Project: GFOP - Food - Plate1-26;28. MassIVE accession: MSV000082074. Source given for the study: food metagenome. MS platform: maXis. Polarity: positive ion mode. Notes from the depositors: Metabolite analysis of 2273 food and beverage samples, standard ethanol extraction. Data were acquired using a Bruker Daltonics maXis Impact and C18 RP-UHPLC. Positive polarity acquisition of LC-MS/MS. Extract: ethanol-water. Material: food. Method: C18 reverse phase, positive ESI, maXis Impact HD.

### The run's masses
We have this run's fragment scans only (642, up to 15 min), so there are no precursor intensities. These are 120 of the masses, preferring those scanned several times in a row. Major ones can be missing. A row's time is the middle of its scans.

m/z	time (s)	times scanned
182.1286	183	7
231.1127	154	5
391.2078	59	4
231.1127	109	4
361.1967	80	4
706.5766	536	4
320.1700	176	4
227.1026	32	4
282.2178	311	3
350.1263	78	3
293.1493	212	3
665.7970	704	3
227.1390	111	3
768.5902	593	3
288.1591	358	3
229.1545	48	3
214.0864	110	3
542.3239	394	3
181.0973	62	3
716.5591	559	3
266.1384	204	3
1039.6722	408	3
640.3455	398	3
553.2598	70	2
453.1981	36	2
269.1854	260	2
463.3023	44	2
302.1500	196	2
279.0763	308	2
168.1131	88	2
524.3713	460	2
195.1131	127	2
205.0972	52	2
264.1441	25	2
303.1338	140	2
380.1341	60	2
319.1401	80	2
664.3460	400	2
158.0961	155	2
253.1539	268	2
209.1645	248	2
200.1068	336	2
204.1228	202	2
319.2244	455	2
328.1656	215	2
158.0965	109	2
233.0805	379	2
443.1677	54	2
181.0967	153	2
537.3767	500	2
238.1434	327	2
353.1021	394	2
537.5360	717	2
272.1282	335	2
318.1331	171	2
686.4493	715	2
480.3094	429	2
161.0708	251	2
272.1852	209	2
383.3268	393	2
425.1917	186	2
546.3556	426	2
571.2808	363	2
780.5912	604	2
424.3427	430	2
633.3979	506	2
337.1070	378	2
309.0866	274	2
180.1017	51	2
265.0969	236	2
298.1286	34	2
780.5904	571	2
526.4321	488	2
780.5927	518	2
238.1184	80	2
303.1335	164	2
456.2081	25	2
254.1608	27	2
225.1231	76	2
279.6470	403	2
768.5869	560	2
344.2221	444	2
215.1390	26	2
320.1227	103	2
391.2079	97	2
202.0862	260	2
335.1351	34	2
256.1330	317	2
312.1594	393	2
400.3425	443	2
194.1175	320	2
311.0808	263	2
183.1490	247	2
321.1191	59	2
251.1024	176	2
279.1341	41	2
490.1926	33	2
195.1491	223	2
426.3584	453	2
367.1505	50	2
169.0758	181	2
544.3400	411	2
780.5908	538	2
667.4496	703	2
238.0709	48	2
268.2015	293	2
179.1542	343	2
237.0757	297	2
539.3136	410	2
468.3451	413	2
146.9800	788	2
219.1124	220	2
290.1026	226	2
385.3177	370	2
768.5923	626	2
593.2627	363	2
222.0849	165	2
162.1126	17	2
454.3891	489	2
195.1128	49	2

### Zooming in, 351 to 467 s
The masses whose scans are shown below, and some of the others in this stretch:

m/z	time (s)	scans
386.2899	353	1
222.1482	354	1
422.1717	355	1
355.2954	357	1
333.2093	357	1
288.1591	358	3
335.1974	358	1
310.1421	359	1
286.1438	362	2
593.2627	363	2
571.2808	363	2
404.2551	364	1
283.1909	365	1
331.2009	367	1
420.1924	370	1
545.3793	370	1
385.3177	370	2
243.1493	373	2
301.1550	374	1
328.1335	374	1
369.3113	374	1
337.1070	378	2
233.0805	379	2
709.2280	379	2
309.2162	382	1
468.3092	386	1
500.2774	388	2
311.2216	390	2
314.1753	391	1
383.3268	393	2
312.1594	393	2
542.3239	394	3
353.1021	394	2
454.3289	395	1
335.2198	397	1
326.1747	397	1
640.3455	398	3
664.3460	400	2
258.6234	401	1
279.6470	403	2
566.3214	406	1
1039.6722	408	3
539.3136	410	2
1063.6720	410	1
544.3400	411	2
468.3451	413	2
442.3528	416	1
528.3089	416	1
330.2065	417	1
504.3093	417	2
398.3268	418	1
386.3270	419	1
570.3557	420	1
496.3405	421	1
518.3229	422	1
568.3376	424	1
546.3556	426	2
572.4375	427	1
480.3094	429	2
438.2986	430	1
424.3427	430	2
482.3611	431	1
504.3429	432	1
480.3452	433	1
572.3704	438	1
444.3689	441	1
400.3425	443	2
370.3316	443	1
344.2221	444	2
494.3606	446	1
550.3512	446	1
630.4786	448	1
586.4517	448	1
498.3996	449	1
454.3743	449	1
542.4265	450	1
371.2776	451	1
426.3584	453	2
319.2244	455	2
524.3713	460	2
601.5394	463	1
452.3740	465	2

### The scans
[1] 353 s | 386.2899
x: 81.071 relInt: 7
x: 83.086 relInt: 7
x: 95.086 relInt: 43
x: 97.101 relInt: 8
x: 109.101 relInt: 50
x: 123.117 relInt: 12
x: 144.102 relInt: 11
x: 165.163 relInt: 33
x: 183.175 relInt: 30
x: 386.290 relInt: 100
Ion C21H40NO5+, likely [M+H]+ of C21H39NO5; structure open.
Assigned peaks: 81.071: C6H9+; 83.086: C6H11+; 95.086: C7H11+; 97.101: C7H13+; 109.101: C8H13+; 123.117: C9H15+; 144.102: C7H14NO2+; 165.163: C12H21+; 183.175: C12H23O+; 386.290: C21H40NO5+ precursor

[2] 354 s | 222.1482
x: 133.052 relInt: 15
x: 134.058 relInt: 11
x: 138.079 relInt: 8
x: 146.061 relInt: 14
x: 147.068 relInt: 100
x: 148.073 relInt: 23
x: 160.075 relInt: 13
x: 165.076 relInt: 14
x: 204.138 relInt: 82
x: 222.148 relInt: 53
Ion formula probably C13H20NO2+. The call may need more than this one scan.
Assigned peaks: 133.052: C8H7NO+•; 147.068: C9H9NO+•; 160.075: C10H10NO+; 204.138: C13H18NO+ (loss of H2O); 222.148: C13H20NO2+ precursor

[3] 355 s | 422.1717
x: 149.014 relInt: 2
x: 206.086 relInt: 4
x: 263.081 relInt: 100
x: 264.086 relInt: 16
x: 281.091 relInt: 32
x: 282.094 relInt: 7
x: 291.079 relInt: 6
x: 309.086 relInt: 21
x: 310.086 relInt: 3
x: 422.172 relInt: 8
Ion C23H24N3O5+, likely [M+H]+ of C23H23N3O5; structure open. Class: Harmala alkaloids.
Assigned peaks: 263.081: C16H11N2O2+ (loss of C7H13NO3); 281.091: C16H13N2O3+ (loss of C7H11NO2); 422.172: C23H24N3O5+ precursor
Structure candidates for C23H23N3O5 [M+H]+, most likely first: 0.11 CC(C)CC(NC(=O)c1cc2c([nH]c3ccccc32)c(-c2ccc(CO)o2)n1)C(=O)O (in silico); 0.08 CCC(C)C(NC(=O)c1cc2c([nH]c3ccccc32)c(-c2ccc(CO)o2)n1)C(=O)O (in silico); 0.81 none of these

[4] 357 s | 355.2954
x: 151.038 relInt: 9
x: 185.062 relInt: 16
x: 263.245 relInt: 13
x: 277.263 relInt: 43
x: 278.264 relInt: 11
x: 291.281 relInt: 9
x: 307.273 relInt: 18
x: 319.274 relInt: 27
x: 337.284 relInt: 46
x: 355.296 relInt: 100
Ion formula C20H39N2O3+; adduct and structure open.

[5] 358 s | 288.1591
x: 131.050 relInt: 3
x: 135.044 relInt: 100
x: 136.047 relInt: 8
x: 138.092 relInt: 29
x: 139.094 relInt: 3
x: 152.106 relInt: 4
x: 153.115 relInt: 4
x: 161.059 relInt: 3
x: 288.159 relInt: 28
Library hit: Piperanine; C17H21NO3; [M+H]+; O=C(C=CCCc1ccc2c(c1)OCO2)N1CCCCC1. (Benzodioxoles).
Assigned peaks: 131.050: C9H7O+ (loss of C8H15NO2); 135.044: C8H7O2+ methylenedioxybenzyl or methoxybenzoyl; 138.092: C8H12NO+ from *C=CC(=O)N1CCCCC1; 152.106: C9H14NO+ from *CC=CC(=O)N1CCCCC1; 161.059: C10H9O2+ (loss of C7H13NO); 288.159: C17H22NO3+ precursor

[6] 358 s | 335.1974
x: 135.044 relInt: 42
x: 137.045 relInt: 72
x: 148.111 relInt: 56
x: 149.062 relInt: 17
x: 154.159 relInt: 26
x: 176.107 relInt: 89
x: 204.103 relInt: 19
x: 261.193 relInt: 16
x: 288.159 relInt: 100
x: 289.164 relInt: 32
Fragments with one fitting formula: 154.159 C10H20N+. No confident formula. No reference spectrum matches.

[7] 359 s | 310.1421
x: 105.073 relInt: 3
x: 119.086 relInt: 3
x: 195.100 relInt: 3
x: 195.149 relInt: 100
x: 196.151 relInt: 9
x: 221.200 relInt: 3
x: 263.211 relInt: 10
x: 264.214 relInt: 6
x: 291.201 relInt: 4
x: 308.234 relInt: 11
Appears at about the same time as scan 5, and together they fit one molecule, C17H21NO3, as [M+H]+ there and [M+Na]+ here. So this ion is probably C17H21NNaO3+.

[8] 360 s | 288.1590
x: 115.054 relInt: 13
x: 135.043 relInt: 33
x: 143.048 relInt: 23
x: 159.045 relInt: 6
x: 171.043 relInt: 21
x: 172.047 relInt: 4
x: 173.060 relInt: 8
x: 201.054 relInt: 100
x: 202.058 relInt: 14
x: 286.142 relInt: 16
Ion formula C17H22NO3+; adduct and structure open. Class: Benzodioxoles. A better scan would help confirm this.
Assigned peaks: 115.054: C9H7+ (loss of C8H15NO3); 135.043: C8H7O2+ (loss of C9H15NO); 159.045: C10H7O2+ (loss of C7H15NO); 171.043: C11H7O2+ (loss of C6H15NO); 173.060: C11H9O2+ (loss of C6H13NO); 201.054: C12H9O3+ (loss of C5H13N)

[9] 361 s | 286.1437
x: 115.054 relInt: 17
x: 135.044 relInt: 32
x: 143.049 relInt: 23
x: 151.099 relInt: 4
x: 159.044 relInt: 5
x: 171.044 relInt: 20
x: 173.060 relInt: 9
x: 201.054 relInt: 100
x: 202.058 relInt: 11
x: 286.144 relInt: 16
[M+H]+ of Piperine (C17H19NO3); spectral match. O=C(C=CC=Cc1ccc2c(c1)OCO2)N1CCCCC1. Class: Alkaloids and derivatives.
Assigned peaks: 115.054: C9H7+ (loss of C8H13NO3); 135.044: C8H7O2+ (loss of C9H13NO); 143.049: C10H7O+ (loss of C7H13NO2); 159.044: C10H7O2+ (loss of C7H13NO); 171.044: C11H7O2+ (loss of C6H13NO); 173.060: C11H9O2+ from *C=CC=Cc1ccc2c(c1)OCO2; 201.054: C12H9O3+ from *C(=O)C=CC=Cc1ccc2c(c1)OCO2; 286.144: C17H20NO3+ precursor

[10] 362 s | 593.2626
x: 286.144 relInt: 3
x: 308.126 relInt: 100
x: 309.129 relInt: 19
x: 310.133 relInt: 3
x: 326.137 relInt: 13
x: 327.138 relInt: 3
Elutes with scan 9, and the two masses fit one molecule, C17H19NO3, as [M+H]+ there and [2M+Na]+ here. That would make the ion C34H38N2NaO6+.
Assigned peaks: 308.126: C17H19NNaO3+; 326.137: C17H21NNaO4+

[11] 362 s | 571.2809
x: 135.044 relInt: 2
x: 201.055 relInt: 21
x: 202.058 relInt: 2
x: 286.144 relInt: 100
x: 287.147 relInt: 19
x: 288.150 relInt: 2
Comes out with scan 9, and the two masses fit one molecule, C17H19NO3, as [M+H]+ there and [2M+H]+ here. The ion is then C34H39N2O6+.
Assigned peaks: 201.055: C12H9O3+; 286.144: C17H20NO3+

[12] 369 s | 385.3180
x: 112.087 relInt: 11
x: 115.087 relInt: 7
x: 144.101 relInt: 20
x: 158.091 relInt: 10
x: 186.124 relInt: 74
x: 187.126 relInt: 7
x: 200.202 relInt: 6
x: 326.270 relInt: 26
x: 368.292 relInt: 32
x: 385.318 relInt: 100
Likely Ethyl lauroyl arginate, CCCCCCCCCCCC(=O)NC(CCCN=C(N)N)C(=O)OCC or a close isomer (C20H40N4O3, [M+H]+). Class: Carboxylic acids and derivatives.
Assigned peaks: 112.087: C5H10N3+; 115.087: C5H11N2O+; 144.101: C7H14NO2+; 186.124: C8H16N3O2+ (loss of C12H25NO); 200.202: C12H26NO+ (loss of C8H15N3O2); 326.270: C19H36NO3+ (loss of CH5N3); 368.292: C20H38N3O3+ (loss of NH3); 385.318: C20H41N4O3+ precursor

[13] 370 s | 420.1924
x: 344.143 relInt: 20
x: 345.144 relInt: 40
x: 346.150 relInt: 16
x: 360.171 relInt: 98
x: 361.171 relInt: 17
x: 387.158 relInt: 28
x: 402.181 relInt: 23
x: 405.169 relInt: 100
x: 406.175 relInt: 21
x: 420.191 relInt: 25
Ion C24H26N3O4+, likely [M+H]+ of C24H25N3O4; structure open. Class: Tetrapyrroles and derivatives.
Assigned peaks: 360.171: C22H22N3O2+ (loss of C2H4O2); 387.158: C23H21N3O3+•; 402.181: C24H24N3O3+ (loss of H2O); 405.169: C23H23N3O4+•; 420.191: C24H26N3O4+ precursor

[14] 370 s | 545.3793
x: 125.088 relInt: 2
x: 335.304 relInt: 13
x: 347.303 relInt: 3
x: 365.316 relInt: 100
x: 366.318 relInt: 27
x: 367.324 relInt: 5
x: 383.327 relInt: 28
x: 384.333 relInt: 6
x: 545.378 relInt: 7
Ion formula probably C28H53N2O8+.
Assigned peaks: 365.316: C22H41N2O2+ (loss of C6H12O6); 383.327: C22H43N2O3+ (loss of C6H10O5); 545.378: C28H53N2O8+ precursor
Structure candidates for C28H52N2O8 [M+H]+, most likely first: 0.10 CCCCCCCCCCCCCCC(O)C(O)C(COC1OC(CO)C(O)C(O)C1O)c1ncc(C)[nH]1; 0.05 CCCCCCCCCCCCCCC(O)C(O)C(COC1OC(CO)C(O)C(O)C1O)c1cc(C)[nH]n1; 0.85 none of these

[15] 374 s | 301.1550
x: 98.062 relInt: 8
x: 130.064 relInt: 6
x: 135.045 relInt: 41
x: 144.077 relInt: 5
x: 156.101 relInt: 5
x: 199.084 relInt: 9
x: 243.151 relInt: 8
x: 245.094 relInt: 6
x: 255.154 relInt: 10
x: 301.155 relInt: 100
Ion formula probably C17H21N2O3+.

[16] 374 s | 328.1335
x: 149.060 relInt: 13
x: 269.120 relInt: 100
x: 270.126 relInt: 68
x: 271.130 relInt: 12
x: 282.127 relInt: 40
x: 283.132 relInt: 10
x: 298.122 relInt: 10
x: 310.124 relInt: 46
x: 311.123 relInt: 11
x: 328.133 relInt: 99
Ion formula C22H18NO2+; adduct and structure open.
Assigned peaks: 149.060: C9H9O2+ (loss of C13H9N); 269.120: C20H15N+•; 282.127: C21H16N+ (loss of CH2O2); 298.122: C21H16NO+ (loss of CH2O); 310.124: C22H16NO+ (loss of H2O); 328.133: C22H18NO2+ precursor

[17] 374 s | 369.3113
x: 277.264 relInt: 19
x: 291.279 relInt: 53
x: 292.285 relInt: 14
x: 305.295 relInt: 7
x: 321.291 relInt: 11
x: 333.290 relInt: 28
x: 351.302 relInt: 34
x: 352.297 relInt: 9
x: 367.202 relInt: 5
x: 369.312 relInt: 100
Ion C21H41N2O3+, likely [M+H]+ of C21H40N2O3; structure open.
Assigned peaks: 277.264: C18H33N2+ (loss of C3H8O3); 291.279: C19H35N2+ (loss of C2H6O3); 305.295: C20H37N2+ (loss of CH2O2 + H2O); 321.291: C20H37N2O+ (loss of CH4O2); 333.290: C21H37N2O+ (loss of 2 H2O); 369.312: C21H41N2O3+ precursor

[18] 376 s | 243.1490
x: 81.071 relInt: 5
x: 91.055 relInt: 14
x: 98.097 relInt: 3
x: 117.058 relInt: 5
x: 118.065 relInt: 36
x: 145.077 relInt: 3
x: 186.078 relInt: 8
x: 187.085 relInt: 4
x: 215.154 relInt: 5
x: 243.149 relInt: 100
Ion C15H19N2O+, likely [M+H]+ of C15H18N2O; structure open. A better scan would help confirm this.
Assigned peaks: 91.055: C7H7+ (loss of C8H12N2O); 98.097: C6H12N+ (loss of C9H7NO); 117.058: C8H7N+•; 118.065: C8H8N+ (loss of C7H11NO); 186.078: C11H10N2O+•; 215.154: C14H19N2+ (loss of CO); 243.149: C15H19N2O+ precursor
Structure candidates for C15H18N2O [M+H]+, most likely first: 0.25 5-benzylidene-3-butyl-2-methylimidazol-4-one, CCCCN1C(=O)C(=Cc2ccccc2)N=C1C; 0.75 none of these

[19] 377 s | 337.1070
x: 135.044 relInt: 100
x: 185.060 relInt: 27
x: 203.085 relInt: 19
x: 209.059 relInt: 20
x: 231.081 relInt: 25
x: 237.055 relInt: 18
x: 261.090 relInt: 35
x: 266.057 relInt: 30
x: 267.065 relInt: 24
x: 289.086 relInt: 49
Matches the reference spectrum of Sesamin. Formula C20H18O6, ion [M+H-H2O]+, structure c1cc2c(cc1C1OCC3C(c4ccc5c(c4)OCO5)OCC13)OCO2. Class: Furanoid lignans.
Assigned peaks: 135.044: C8H7O2+; 185.060: C12H9O2+ (loss of C8H8O3); 203.085: C16H11+ (loss of C4H6O5); 209.059: C14H9O2+ (loss of C6H8O3); 231.081: C17H11O+ (loss of C3H6O4); 237.055: C15H9O3+ (loss of C5H8O2); 261.090: C18H13O2+ (loss of C2H4O3); 266.057: C16H10O4+•; 267.065: C16H11O4+ (loss of C4H6O); 289.086: C19H13O3+ (loss of CH4O2)

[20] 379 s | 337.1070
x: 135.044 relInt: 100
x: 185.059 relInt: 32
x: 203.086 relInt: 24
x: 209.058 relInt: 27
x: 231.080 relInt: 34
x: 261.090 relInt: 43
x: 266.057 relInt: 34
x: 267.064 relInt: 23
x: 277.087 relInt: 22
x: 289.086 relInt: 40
Putatively Sesamin (C20H18O6, [M+H-H2O]+): C1OC(c2ccc3c(c2)OCO3)C2COC(c3ccc4c(c3)OCO4)C12. Belongs to Lignans, neolignans and related compounds > Furanoid lignans.
Assigned peaks: 135.044: C8H7O2+; 185.059: C12H9O2+ (loss of C8H8O3); 203.086: C16H11+ (loss of C4H6O5); 231.080: C17H11O+ (loss of C3H6O4); 261.090: C18H13O2+ (loss of C2H4O3); 266.057: C16H10O4+•; 267.064: C16H11O4+ (loss of C4H6O); 277.087: C18H13O3+ (loss of C2H4O2); 289.086: C19H13O3+ (loss of CH4O2)

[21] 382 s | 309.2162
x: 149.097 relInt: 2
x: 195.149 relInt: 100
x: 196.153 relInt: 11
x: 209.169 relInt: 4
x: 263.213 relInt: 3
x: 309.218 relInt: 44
Formula candidates: C17H29N2O3+ 0.30. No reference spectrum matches.

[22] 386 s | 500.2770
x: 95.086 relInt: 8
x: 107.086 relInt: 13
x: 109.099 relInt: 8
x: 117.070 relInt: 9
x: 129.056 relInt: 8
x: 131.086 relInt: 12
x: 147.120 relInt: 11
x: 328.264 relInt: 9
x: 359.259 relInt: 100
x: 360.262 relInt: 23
LPE 20:5, C25H42NO7P, [M+H]+; lysophosphatidylethanolamine by its class-specific fragments.
Assigned peaks: 95.086: C7H11+; 107.086: C8H11+; 117.070: C9H9+; 131.086: C10H11+; 328.264: C22H34NO+ (loss of C3H9O6P); 359.259: C23H35O3+ (loss of C2H8NO4P)

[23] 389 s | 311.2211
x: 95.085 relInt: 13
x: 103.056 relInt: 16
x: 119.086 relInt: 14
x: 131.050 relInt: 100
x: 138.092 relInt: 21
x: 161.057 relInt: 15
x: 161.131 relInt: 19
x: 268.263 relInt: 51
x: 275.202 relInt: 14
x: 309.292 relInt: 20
Fragments with one fitting formula: 119.086 C9H11+, 95.085 C7H11+. No confident formula. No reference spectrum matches.

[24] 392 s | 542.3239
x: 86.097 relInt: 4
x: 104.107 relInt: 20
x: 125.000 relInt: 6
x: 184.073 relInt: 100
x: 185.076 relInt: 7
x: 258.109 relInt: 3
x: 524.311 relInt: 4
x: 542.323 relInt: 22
Level 3: LPC 20:5 | C28H48NO7P | [M+H]+.
Assigned peaks: 86.097: C5H12N+; 104.107: C5H14NO+; 125.000: C2H6O4P+; 184.073: C5H15NO4P+; 542.323: C28H49NO7P+ precursor

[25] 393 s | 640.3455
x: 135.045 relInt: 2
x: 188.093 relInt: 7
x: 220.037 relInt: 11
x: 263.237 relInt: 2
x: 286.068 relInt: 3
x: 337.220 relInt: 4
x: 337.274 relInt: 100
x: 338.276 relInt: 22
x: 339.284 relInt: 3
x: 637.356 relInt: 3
Ion formula C29H55NO12P+; adduct and structure open. Class: Glycerophospholipids.
Assigned peaks: 220.037: C7H11NO5P+; 337.274: C21H37O3+

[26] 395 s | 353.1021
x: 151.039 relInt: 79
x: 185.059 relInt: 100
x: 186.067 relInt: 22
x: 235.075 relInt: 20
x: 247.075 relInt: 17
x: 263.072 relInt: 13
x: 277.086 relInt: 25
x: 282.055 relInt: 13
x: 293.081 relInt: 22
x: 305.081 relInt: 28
Ion formula C20H17O6+; adduct and structure open.
Assigned peaks: 151.039: C8H7O3+; 185.059: C12H9O2+ (loss of C8H8O4); 186.067: C12H10O2+•; 235.075: C16H11O2+ (loss of C4H6O4); 247.075: C17H11O2+ (loss of C3H6O4); 277.086: C18H13O3+ (loss of C2H4O3); 293.081: C18H13O4+ (loss of C2H4O2); 305.081: C19H13O4+ (loss of CH4O2)

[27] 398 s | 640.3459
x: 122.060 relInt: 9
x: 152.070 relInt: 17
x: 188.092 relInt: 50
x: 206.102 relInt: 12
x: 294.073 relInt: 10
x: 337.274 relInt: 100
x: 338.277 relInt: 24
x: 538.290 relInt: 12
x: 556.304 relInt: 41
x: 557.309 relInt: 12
Ion C29H55NO12P+, likely [M+H]+ of C29H54NO12P; structure open. Class: Glycerophospholipids.
Assigned peaks: 122.060: C7H8NO+; 152.070: C8H10NO2+; 188.092: C8H14NO4+; 206.102: C8H16NO5+; 294.073: C10H17NO7P+; 337.274: C21H37O3+; 556.304: C28H47NO8P+
Structure candidates for C29H54NO12P [M+H]+, most likely first: 0.44 CCCCCC=CCC=CCCCCCCCC(=O)OCC(O)COP(=O)(O)OCCNCC1(O)OCC(O)C(O)C1O; 0.27 CCCCCC=CCC=CCCCCCCCC(=O)OC(CO)COP(=O)(O)OCCNCC1(O)OCC(O)C(O)C1O; 0.06 Hexosyl LPE 18:2, CCCCCC=CCC=CCCCCCCCC(=O)OC(CO)COP(=O)(O)OCCNC1OC(CO)C(O)C(O)C1O; 0.23 none of these

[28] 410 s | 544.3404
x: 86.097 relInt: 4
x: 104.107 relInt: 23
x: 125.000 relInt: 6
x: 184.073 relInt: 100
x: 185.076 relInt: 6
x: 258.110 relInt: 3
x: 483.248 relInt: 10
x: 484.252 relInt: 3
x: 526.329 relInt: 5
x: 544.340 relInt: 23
LPC 20:4, C28H50NO7P, [M+H]+; lysophosphatidylcholine by its class-specific fragments.
Assigned peaks: 86.097: C5H12N+; 104.107: C5H14NO+; 125.000: C2H6O4P+; 184.073: C5H15NO4P+; 526.329: C28H49NO6P+ (loss of H2O); 544.340: C28H51NO7P+ precursor

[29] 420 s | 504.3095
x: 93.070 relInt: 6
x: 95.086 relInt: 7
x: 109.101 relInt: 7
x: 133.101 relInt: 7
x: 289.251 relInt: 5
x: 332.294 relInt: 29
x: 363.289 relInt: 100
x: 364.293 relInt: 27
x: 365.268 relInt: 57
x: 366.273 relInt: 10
Ion formula C25H47NO7P+; adduct and structure open. Class: Glycerophospholipids.
Assigned peaks: 93.070: C7H9+; 95.086: C7H11+; 109.101: C8H13+; 133.101: C10H13+; 332.294: C22H38NO+ (loss of C3H9O6P); 363.289: C23H39O3+ (loss of C2H8NO4P); 365.268: C22H37O4+ (loss of C3H10NO3P)

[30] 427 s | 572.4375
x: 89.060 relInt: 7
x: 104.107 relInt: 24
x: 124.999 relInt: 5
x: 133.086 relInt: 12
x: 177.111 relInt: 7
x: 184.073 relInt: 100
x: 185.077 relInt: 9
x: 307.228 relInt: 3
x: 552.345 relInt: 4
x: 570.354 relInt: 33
Fragments with one fitting formula: 133.086 C6H13O3+, 104.107 C5H14NO+, 89.060 C4H9O2+. No confident formula. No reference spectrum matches.

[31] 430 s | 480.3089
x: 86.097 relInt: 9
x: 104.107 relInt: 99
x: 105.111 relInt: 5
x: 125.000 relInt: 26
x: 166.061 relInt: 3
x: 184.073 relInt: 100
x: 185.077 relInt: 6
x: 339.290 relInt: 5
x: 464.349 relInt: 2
Ion formula C23H47NO7P+; adduct and structure open. Class: Glycerophospholipids.
Assigned peaks: 86.097: C5H12N+; 104.107: C5H14NO+; 125.000: C2H6O4P+; 184.073: C5H15NO4P+; 339.290: C21H39O3+ (loss of C2H8NO4P)

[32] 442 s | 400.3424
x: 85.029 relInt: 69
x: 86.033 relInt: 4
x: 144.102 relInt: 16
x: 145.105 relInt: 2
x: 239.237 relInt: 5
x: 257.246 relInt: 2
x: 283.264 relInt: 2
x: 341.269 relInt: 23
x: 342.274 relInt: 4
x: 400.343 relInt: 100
Ion formula C23H46NO4+; adduct and structure open. Class: Fatty Acyls.
Assigned peaks: 85.029: C4H5O2+; 144.102: C7H14NO2+; 239.237: C16H31O+ (loss of C7H15NO3); 341.269: C20H37O4+ (loss of C3H9N); 400.343: C23H46NO4+ precursor

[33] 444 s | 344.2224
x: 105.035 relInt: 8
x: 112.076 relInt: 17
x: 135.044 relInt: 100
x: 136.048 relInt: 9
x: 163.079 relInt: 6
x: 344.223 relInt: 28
Ion formula C21H30NO3+; adduct and structure open. Class: Benzodioxoles.
Assigned peaks: 112.076: C6H10NO+; 135.044: C8H7O2+; 344.223: C21H30NO3+ precursor
Structure candidates for C21H29NO3 [M+H]+, most likely first: 0.22 Piperolein B, O=C(CCCCCCC=Cc1ccc2c(c1)OCO2)N1CCCCC1; 0.03 O=C(CCCCCCCC=Cc1ccc2c(c1)OCO2)N1CCCC1; 0.75 none of these

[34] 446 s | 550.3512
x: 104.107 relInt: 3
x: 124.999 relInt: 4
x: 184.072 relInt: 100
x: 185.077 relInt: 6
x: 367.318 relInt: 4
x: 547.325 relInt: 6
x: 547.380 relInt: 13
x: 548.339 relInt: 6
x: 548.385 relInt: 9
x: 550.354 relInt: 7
Ion formula probably C27H53NO8P+. Class: Glycerophospholipids.
Assigned peaks: 184.072: C5H15NO4P+; 550.354: C27H53NO8P+ precursor

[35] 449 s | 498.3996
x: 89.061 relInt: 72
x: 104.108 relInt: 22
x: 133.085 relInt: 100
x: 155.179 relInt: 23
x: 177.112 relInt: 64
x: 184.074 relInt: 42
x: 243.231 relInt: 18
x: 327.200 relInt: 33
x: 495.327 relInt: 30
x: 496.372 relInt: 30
Fragments with one fitting formula: 155.179 C11H23+, 104.108 C5H14NO+. No confident formula. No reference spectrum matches.

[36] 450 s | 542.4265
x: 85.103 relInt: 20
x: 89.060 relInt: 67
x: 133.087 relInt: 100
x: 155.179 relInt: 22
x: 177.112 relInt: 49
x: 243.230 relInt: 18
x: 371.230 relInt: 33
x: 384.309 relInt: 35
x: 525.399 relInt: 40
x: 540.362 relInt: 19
Ion C27H60NO9+, likely [M+NH4]+ of C27H56O9; structure open. Class: Organooxygen compounds.
Assigned peaks: 89.060: C4H9O2+; 133.087: C6H13O3+; 155.179: C11H23+; 177.112: C8H17O4+; 525.399: C27H57O9+ (loss of NH3)
Structure candidates for C27H56O9 [M+NH4]+, most likely first: 0.50 CCCCCCCCCCCOCCOCCOCCOCCOCCOCCOCCOCCO; 0.50 none of these

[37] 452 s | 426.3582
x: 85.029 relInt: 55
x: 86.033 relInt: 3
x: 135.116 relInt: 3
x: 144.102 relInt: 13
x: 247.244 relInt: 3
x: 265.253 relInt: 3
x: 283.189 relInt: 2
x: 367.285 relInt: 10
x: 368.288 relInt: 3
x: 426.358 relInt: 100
Fragments are those of a acylcarnitine. Mass fits CAR 18:1, C25H47NO4, as [M+H]+.
Assigned peaks: 85.029: C4H5O2+; 144.102: C7H14NO2+; 265.253: C18H33O+ (loss of C7H15NO3); 283.189: C16H27O4+ (loss of C9H21N); 367.285: C22H39O4+ (loss of C3H9N); 426.358: C25H48NO4+ precursor

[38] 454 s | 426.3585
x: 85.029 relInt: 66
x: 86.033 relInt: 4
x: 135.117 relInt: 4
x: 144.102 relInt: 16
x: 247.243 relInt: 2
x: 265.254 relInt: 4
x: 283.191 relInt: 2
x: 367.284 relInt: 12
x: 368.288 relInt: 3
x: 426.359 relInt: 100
CAR 18:1, C25H47NO4, [M+H]+; acylcarnitine by its class-specific fragments.
Assigned peaks: 85.029: C4H5O2+; 135.117: C10H15+; 144.102: C7H14NO2+; 367.284: C22H39O4+ (loss of C3H9N); 426.359: C25H48NO4+ precursor

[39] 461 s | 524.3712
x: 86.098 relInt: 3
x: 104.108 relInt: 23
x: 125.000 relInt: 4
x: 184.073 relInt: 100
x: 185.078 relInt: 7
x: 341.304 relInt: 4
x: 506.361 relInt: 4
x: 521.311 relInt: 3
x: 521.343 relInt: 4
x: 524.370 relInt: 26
lysophosphatidylcholine; LPC 18:0; C26H54NO7P; [M+H]+.
Assigned peaks: 104.108: C5H14NO+; 125.000: C2H6O4P+; 184.073: C5H15NO4P+; 506.361: C26H53NO6P+ (loss of H2O); 524.370: C26H55NO7P+ precursor

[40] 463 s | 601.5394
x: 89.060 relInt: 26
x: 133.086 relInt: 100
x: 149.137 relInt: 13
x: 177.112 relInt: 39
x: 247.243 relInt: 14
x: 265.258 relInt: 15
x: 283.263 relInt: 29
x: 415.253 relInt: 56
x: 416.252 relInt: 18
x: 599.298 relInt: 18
Ion formula C36H73O6+; adduct and structure open.
Assigned peaks: 247.243: C18H31+; 283.263: C18H35O2+
Structure candidates, most likely first: 0.16 2-hydroxyoctadecanoate, CCCCCCCCCCCCCCCCC(O)C(=O)O as [2M+H]+; 0.05 2-(hydroxymethyl)-6-triacontoxyoxane-3,4,5-triol, CCCCCCCCCCCCCCCCCCCCCCCCCCCCCCOC1OC(CO)C(O)C(O)C1O as [M+H]+; 0.79 none of these

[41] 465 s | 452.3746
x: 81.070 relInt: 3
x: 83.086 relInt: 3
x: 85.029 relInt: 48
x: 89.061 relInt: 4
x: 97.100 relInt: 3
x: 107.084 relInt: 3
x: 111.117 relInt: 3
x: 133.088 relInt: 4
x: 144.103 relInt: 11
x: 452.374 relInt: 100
Ion formula C27H50NO4+; adduct and structure open. Class: Fatty Acyls.
Assigned peaks: 81.070: C6H9+; 83.086: C6H11+; 85.029: C4H5O2+; 97.100: C7H13+; 111.117: C8H15+; 144.103: C7H14NO2+; 452.374: C27H50NO4+ precursor

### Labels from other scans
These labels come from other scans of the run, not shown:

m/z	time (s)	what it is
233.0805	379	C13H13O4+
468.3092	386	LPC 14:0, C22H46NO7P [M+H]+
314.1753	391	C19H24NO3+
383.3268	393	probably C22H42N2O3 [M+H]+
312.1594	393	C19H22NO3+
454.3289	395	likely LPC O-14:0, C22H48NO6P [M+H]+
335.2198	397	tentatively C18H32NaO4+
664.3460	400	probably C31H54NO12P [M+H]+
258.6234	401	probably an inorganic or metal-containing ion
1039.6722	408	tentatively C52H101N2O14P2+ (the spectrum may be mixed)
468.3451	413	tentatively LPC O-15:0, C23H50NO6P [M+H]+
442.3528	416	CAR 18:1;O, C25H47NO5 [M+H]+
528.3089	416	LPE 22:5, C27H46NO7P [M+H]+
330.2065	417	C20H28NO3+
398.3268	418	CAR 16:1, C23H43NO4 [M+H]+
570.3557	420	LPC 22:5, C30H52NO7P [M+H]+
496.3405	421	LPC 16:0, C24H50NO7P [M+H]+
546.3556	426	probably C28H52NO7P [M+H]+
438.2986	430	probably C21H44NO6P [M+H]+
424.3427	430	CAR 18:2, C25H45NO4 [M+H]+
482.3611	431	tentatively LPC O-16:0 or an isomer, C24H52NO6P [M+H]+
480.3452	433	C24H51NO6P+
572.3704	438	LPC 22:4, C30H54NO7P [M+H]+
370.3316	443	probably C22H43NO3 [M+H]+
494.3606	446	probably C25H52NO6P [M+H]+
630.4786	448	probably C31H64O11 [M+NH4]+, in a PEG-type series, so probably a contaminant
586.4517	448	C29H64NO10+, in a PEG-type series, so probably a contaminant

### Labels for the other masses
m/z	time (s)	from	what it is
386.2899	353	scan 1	probably C21H39NO5 [M+H]+
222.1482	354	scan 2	tentatively C13H20NO2+
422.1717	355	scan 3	probably C23H23N3O5 [M+H]+
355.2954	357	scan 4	probably C20H39N2O3+
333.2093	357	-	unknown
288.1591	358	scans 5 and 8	putatively Piperanine, C17H21NO3 [M+H]+
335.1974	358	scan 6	unknown
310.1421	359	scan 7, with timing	probably [M+Na]+ of the molecule that gives 288.1591 (putatively Piperanine)
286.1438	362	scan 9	putatively Piperine, C17H19NO3 [M+H]+
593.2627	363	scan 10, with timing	probably [2M+Na]+ of the molecule that gives 286.1438 (putatively Piperine)
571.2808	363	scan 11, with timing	probably [2M+H]+ of the molecule that gives 286.1438 (putatively Piperine)
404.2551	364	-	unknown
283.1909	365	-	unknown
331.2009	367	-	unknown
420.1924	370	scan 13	probably C24H25N3O4 [M+H]+
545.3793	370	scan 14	tentatively C28H53N2O8+
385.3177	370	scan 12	likely Ethyl lauroyl arginate or an isomer, C20H40N4O3 [M+H]+
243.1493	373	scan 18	probably C15H18N2O [M+H]+
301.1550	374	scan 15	tentatively C17H21N2O3+
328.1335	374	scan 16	C22H18NO2+
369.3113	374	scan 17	probably C21H40N2O3 [M+H]+
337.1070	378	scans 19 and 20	putatively Sesamin, C20H18O6 [M+H-H2O]+
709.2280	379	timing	probably [2M+H]+ of the molecule that gives 337.1070 (putatively Sesamin)
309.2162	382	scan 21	unknown
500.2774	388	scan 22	LPE 20:5, C25H42NO7P [M+H]+
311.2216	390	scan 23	unknown
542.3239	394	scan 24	LPC 20:5, C28H48NO7P [M+H]+
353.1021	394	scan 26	C20H17O6+
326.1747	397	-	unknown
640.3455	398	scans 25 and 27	probably C29H54NO12P [M+H]+
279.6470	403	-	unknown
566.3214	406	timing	probably [M+Na]+ of the molecule that gives 544.3400 (LPC 20:4)
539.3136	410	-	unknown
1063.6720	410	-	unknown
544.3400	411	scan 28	LPC 20:4, C28H50NO7P [M+H]+
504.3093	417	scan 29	C25H47NO7P+
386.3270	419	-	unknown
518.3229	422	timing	probably [M+Na]+ of the molecule that gives 496.3405 (LPC 16:0)
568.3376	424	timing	probably [M+Na]+ of the molecule that gives 546.3556 (C28H52NO7P)
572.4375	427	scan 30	unknown
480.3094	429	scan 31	C23H47NO7P+
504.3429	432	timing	probably [M+Na]+ of the molecule that gives 482.3611 (tentatively LPC O-16:0 or an isomer)
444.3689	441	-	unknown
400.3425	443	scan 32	C23H46NO4+
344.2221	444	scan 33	C21H30NO3+
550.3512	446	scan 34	tentatively C27H53NO8P+
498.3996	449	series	probably an ethoxylated polymer, in a series 44.026 Da apart in neutral mass
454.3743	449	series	probably an ethoxylated polymer, in a series 44.026 Da apart in neutral mass
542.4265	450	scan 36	probably C27H56O9 [M+NH4]+, in a PEG-type series, so probably a contaminant
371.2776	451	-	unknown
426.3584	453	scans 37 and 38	CAR 18:1, C25H47NO4 [M+H]+
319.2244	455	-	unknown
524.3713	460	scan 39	LPC 18:0, C26H54NO7P [M+H]+
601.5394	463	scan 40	C36H73O6+
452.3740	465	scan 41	C27H50NO4+

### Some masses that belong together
- At 358 s, 2 masses probably come from one molecule, putatively Piperanine (C17H21NO3): 288.1591 [M+H]+ and 310.1421 [M+Na]+.
- At 362 s, 3 masses probably come from one molecule, putatively Piperine (C17H19NO3): 286.1438 [M+H]+, 571.2808 [2M+H]+ and 593.2627 [2M+Na]+.
- At 378 s, 2 masses probably come from one molecule, putatively Sesamin (C20H18O6): 337.1070 [M+H-H2O]+ and 709.2280 [2M+H]+.
- At 411 s, 2 masses probably come from one molecule, LPC 20:4 (C28H50NO7P): 544.3400 [M+H]+ and 566.3214 [M+Na]+.
- At 421 s, 2 masses probably come from one molecule, LPC 16:0 (C24H50NO7P): 496.3405 [M+H]+ and 518.3229 [M+Na]+.
- At 426 s, 2 masses probably come from one molecule, C28H52NO7P: 546.3556 [M+H]+ and 568.3376 [M+Na]+.
- At 431 s, 2 masses probably come from one molecule, tentatively LPC O-16:0 or an isomer (C24H52NO6P): 482.3611 [M+H]+ and 504.3429 [M+Na]+.